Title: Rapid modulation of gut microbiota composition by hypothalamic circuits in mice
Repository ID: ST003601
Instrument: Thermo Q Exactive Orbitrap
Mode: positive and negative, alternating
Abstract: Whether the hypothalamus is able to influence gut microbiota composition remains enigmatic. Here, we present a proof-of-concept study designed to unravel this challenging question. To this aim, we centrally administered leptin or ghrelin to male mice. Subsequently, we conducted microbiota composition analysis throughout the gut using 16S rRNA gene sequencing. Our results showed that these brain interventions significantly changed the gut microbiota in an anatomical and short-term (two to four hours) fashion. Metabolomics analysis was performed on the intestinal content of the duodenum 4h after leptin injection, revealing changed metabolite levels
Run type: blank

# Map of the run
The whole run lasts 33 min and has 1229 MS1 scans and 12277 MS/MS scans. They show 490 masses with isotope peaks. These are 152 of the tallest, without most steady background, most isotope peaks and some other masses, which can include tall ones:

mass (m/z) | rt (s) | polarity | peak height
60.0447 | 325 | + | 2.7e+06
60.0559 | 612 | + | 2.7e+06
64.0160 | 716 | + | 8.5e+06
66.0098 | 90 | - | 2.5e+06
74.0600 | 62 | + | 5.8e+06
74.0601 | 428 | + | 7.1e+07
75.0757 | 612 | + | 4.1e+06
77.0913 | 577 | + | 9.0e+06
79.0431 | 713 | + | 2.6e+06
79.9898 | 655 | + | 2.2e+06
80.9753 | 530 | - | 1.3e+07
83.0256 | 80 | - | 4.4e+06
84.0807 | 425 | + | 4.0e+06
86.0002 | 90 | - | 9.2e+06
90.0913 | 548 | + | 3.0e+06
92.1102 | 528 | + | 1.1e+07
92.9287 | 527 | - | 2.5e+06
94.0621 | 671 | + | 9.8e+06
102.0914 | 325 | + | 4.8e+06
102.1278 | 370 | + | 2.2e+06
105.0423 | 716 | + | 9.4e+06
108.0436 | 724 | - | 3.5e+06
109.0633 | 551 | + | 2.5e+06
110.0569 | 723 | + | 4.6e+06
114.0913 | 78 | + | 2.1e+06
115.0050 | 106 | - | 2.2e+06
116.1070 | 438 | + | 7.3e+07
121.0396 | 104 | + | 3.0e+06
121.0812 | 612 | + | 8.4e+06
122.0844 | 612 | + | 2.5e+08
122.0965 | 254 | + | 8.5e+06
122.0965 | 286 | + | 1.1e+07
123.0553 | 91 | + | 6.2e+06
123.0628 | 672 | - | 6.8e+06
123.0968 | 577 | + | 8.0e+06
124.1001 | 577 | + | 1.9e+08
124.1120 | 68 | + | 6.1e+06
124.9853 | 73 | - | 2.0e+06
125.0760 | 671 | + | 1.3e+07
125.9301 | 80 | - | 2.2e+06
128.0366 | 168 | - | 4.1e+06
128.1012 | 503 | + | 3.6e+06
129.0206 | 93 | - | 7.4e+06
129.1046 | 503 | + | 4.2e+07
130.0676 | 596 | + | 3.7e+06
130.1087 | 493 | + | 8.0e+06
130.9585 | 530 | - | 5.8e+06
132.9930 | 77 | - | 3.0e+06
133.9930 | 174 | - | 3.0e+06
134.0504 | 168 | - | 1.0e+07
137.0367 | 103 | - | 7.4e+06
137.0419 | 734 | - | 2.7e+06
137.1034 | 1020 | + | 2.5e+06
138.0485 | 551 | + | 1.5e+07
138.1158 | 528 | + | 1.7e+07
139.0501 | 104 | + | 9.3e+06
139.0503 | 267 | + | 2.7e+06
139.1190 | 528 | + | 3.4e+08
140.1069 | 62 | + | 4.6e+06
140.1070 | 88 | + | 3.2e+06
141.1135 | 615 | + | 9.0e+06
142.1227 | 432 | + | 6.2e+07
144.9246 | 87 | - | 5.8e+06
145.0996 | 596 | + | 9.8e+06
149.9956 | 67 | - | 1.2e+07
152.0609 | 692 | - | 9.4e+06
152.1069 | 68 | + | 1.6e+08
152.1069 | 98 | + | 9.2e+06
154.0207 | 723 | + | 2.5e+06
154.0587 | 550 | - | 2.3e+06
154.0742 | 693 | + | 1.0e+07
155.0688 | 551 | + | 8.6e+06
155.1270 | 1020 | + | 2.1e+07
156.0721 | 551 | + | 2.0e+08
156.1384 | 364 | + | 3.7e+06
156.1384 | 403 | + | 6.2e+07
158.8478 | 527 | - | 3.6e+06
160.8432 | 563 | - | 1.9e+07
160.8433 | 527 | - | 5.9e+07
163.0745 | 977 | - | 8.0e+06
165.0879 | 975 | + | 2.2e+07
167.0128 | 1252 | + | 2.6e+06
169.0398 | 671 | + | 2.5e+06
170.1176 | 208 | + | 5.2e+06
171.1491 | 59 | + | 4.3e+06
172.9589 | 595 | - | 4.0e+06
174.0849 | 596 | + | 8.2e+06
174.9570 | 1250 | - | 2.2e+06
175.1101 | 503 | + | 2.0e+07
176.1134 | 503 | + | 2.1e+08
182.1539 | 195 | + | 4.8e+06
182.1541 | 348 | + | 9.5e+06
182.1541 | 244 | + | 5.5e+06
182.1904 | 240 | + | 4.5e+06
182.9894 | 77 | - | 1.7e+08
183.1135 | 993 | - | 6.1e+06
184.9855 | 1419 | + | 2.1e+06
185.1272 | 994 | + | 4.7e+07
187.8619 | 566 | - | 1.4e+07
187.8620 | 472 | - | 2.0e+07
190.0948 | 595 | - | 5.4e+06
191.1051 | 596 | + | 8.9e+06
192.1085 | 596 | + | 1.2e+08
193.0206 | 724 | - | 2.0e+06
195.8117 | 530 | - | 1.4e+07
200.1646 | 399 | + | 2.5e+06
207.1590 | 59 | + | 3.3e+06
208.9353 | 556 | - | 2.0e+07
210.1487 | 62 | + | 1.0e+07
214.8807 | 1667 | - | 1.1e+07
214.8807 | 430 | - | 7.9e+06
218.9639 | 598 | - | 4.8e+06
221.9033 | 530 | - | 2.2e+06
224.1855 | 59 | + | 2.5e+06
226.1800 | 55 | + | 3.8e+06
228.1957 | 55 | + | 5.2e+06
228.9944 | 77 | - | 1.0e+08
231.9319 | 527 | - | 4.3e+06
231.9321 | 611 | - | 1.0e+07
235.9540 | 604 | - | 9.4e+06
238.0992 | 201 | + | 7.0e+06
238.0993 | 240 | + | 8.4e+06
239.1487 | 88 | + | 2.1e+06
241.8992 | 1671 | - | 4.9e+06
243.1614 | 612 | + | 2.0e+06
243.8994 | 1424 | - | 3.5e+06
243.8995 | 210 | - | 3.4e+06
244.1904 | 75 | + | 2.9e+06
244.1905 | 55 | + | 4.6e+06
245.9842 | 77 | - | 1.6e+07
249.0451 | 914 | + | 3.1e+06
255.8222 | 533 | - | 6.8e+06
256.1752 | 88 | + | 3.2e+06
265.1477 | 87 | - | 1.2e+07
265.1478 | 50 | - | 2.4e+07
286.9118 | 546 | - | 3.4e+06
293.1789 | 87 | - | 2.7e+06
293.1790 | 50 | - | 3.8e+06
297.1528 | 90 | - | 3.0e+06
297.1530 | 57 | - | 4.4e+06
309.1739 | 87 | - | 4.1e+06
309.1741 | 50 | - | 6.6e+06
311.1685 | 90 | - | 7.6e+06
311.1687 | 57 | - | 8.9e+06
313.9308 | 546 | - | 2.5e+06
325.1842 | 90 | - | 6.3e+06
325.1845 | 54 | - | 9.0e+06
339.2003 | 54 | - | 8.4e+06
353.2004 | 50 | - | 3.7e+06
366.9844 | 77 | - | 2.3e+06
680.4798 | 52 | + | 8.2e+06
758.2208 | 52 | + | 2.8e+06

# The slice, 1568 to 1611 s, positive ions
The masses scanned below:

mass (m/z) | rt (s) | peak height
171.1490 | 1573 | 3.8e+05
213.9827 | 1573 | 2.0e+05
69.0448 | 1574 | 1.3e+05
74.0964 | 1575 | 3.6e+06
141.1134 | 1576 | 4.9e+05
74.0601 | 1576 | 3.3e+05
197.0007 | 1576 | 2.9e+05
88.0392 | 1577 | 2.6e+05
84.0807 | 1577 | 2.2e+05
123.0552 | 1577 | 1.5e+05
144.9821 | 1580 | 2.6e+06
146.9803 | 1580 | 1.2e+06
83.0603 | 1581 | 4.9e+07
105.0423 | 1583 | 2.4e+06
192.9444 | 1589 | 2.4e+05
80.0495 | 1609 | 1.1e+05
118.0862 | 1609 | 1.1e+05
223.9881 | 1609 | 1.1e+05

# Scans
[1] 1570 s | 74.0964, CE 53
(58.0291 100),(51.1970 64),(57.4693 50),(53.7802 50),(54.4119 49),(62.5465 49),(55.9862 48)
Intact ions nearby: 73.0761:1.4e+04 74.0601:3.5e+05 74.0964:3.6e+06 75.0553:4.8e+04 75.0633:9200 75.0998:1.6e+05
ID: Tentative composition C4H12N+. This scan alone may not settle the call. Much of the strong signal is not assigned to this ion.

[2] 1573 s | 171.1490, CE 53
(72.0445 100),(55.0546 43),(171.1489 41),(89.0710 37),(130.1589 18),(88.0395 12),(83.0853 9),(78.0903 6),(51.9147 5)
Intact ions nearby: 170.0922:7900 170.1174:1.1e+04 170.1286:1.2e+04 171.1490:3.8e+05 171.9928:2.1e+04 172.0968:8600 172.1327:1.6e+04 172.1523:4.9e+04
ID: Tentatively 3-Cyclohexyl-1,1-dimethylurea, CN(C)C(=O)NC1CCCCC1 (C9H18N2O, [M+H]+).
Annotated peaks:
55.0546 C4H7+
72.0445 C3H6NO+ loss of C6H13N
83.0853 C6H11+ loss of C3H8N2O
89.0710 C3H9N2O+ loss of C6H10
171.1489 C9H19N2O+ precursor
Chance of each structure for C9H18N2O [M+H]+:
3-Cyclohexyl-1,1-dimethylurea, CN(C)C(=O)NC1CCCCC1 (0.58)
N,N,4,4,6-pentamethyl-5,6-dihydro-1,3-oxazin-2-amine, CC1CC(C)(C)N=C(N(C)C)O1 (0.10)
other (0.32)

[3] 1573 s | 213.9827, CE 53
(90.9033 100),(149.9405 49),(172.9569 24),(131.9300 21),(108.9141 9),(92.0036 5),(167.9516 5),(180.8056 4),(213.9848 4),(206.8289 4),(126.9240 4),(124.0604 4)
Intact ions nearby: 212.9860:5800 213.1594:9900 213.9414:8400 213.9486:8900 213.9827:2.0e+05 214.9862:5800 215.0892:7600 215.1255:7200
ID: Likely inorganic or metal-containing ion.

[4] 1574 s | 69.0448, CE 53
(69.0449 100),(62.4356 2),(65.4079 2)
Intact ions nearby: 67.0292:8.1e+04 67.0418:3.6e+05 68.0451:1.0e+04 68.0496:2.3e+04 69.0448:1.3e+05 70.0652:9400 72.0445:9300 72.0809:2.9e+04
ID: Ion formula C3H5N2+; adduct and structure open. Possibly formed in the source.

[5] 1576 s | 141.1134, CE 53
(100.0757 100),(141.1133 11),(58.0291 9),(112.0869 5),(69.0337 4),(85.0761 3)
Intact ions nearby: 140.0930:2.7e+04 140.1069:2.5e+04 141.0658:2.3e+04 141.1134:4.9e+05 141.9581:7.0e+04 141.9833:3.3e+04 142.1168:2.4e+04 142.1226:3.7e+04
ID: Ion formula C6H13N4+; adduct and structure open.

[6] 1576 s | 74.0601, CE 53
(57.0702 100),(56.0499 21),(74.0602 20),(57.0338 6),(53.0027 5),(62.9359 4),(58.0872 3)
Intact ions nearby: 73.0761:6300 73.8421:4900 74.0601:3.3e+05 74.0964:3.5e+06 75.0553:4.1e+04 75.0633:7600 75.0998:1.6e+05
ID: Ion formula C3H8NO+; adduct and structure open. This scan alone may not settle the call. The spectrum may be mixed.

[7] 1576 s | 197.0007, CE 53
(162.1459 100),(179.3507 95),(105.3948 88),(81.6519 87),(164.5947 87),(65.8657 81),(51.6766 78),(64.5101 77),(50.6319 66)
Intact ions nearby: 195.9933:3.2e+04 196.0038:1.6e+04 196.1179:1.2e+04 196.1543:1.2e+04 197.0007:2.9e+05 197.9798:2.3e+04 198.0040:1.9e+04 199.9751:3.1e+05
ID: Likely inorganic or metal-containing ion. This scan alone may not settle the call.

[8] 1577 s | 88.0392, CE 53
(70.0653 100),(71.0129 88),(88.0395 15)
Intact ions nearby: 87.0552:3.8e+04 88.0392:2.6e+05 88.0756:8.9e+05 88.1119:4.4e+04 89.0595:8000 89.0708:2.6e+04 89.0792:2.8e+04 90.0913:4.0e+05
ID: Ion formula C3H6NO2+; adduct and structure open. The spectrum may be mixed.

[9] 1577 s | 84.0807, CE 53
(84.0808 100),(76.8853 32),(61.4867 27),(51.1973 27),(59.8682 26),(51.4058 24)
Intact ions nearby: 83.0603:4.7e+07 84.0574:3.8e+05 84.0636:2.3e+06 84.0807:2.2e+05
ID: Ion formula C5H10N+; adduct and structure open. This scan alone may not settle the call. Much of the strong signal is not assigned to this ion. The spectrum may be mixed.

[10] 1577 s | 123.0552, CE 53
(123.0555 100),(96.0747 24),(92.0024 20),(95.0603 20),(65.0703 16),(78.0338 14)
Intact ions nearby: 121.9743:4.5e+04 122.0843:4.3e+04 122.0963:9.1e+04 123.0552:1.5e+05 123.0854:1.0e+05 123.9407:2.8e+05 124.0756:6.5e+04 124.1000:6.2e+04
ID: Ion formula C6H7N2O+; adduct and structure open. This scan alone may not settle the call.

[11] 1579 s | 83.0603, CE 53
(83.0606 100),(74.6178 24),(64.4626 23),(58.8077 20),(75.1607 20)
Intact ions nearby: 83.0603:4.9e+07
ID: Ion formula C4H7N2+; adduct and structure open. This scan alone may not settle the call.

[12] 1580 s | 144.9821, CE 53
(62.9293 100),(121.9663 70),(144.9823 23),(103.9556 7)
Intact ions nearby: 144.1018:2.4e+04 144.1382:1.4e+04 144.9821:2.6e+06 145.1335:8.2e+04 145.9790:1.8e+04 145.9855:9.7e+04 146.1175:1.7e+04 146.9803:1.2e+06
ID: Likely inorganic or metal-containing ion.

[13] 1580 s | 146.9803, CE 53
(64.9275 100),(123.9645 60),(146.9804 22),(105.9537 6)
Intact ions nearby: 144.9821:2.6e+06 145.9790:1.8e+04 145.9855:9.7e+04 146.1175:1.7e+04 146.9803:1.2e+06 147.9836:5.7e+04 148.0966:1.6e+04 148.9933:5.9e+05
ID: Likely inorganic or metal-containing ion.

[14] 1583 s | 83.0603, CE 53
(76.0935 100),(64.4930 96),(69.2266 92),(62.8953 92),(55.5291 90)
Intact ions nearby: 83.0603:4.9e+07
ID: Ion formula C4H7N2+; adduct and structure open. This scan alone may not settle the call. Much of the strong signal is not assigned to this ion.

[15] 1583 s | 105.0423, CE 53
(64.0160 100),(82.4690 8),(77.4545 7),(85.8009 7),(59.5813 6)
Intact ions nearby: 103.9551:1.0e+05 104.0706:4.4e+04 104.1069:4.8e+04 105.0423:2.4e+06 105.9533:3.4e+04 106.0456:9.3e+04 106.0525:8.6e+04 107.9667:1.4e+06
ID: Tentative composition C4H6N2Na+. This scan alone may not settle the call.
Annotated peaks:
64.0160 C2H3NNa+ loss of C2H3N

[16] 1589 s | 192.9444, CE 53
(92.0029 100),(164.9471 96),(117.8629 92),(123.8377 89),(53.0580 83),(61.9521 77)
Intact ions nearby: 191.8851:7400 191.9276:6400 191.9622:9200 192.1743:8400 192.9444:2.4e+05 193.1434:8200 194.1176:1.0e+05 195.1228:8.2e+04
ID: Likely inorganic or metal-containing ion.

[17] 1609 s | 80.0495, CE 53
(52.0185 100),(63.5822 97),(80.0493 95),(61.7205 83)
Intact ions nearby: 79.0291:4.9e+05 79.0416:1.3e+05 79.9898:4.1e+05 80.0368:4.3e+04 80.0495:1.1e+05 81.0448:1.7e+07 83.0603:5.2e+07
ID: Ion formula C5H6N+; adduct and structure open. Possibly formed in the source. The spectrum may be mixed.

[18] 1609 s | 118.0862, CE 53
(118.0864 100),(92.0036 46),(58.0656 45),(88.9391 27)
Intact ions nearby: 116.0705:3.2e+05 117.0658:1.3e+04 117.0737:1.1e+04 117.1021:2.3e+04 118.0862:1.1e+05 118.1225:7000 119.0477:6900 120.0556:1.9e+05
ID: Tentative composition C5H12NO2+.

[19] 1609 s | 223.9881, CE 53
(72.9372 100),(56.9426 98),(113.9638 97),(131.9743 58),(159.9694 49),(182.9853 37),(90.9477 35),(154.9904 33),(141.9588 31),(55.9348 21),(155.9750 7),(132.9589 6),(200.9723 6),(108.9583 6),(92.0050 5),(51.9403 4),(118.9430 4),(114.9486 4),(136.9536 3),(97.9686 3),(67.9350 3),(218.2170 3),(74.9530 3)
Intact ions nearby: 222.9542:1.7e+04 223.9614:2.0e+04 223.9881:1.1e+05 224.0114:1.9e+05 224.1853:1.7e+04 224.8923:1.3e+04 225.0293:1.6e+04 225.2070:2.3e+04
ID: Likely inorganic or metal-containing ion. The spectrum may be mixed.

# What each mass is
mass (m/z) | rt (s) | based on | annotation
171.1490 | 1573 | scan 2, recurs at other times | tentatively 3-Cyclohexyl-1,1-dimethylurea, C9H18N2O [M+H]+ (perhaps background, or a peak's tail)
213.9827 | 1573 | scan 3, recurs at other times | probably an inorganic or metal-containing ion (perhaps background, or a peak's tail)
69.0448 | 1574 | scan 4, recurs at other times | probably C3H5N2+ (perhaps background, or a peak's tail)
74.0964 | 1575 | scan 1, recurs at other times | tentatively C4H12N+ (the spectrum may be mixed) (perhaps background, or a peak's tail)
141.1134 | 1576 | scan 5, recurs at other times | probably C6H13N4+ (perhaps background, or a peak's tail)
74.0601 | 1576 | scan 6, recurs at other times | probably C3H8NO+ (the spectrum may be mixed) (perhaps background, or a peak's tail)
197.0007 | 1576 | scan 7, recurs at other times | probably an inorganic or metal-containing ion (perhaps background, or a peak's tail)
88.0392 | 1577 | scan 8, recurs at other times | probably C3H6NO2+ (the spectrum may be mixed) (perhaps background, or a peak's tail)
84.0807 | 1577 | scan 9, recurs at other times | probably C5H10N+ (the spectrum may be mixed) (perhaps background, or a peak's tail)
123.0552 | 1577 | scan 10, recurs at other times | probably C6H7N2O+ (perhaps background, or a peak's tail)
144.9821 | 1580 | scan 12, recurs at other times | probably an inorganic or metal-containing ion (perhaps background, or a peak's tail)
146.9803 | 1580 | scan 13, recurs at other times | probably an inorganic or metal-containing ion (perhaps background, or a peak's tail)
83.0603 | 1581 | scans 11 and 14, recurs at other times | probably C4H7N2+ (perhaps background, or a peak's tail)
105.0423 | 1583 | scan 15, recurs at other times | tentatively C4H6N2Na+ (perhaps background, or a peak's tail)
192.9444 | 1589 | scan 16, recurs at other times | probably an inorganic or metal-containing ion (perhaps background, or a peak's tail)
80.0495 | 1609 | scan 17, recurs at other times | probably C5H6N+ (the spectrum may be mixed) (perhaps background, or a peak's tail)
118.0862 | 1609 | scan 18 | tentatively C5H12NO2+
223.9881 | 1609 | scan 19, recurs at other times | probably an inorganic or metal-containing ion (perhaps background, or a peak's tail)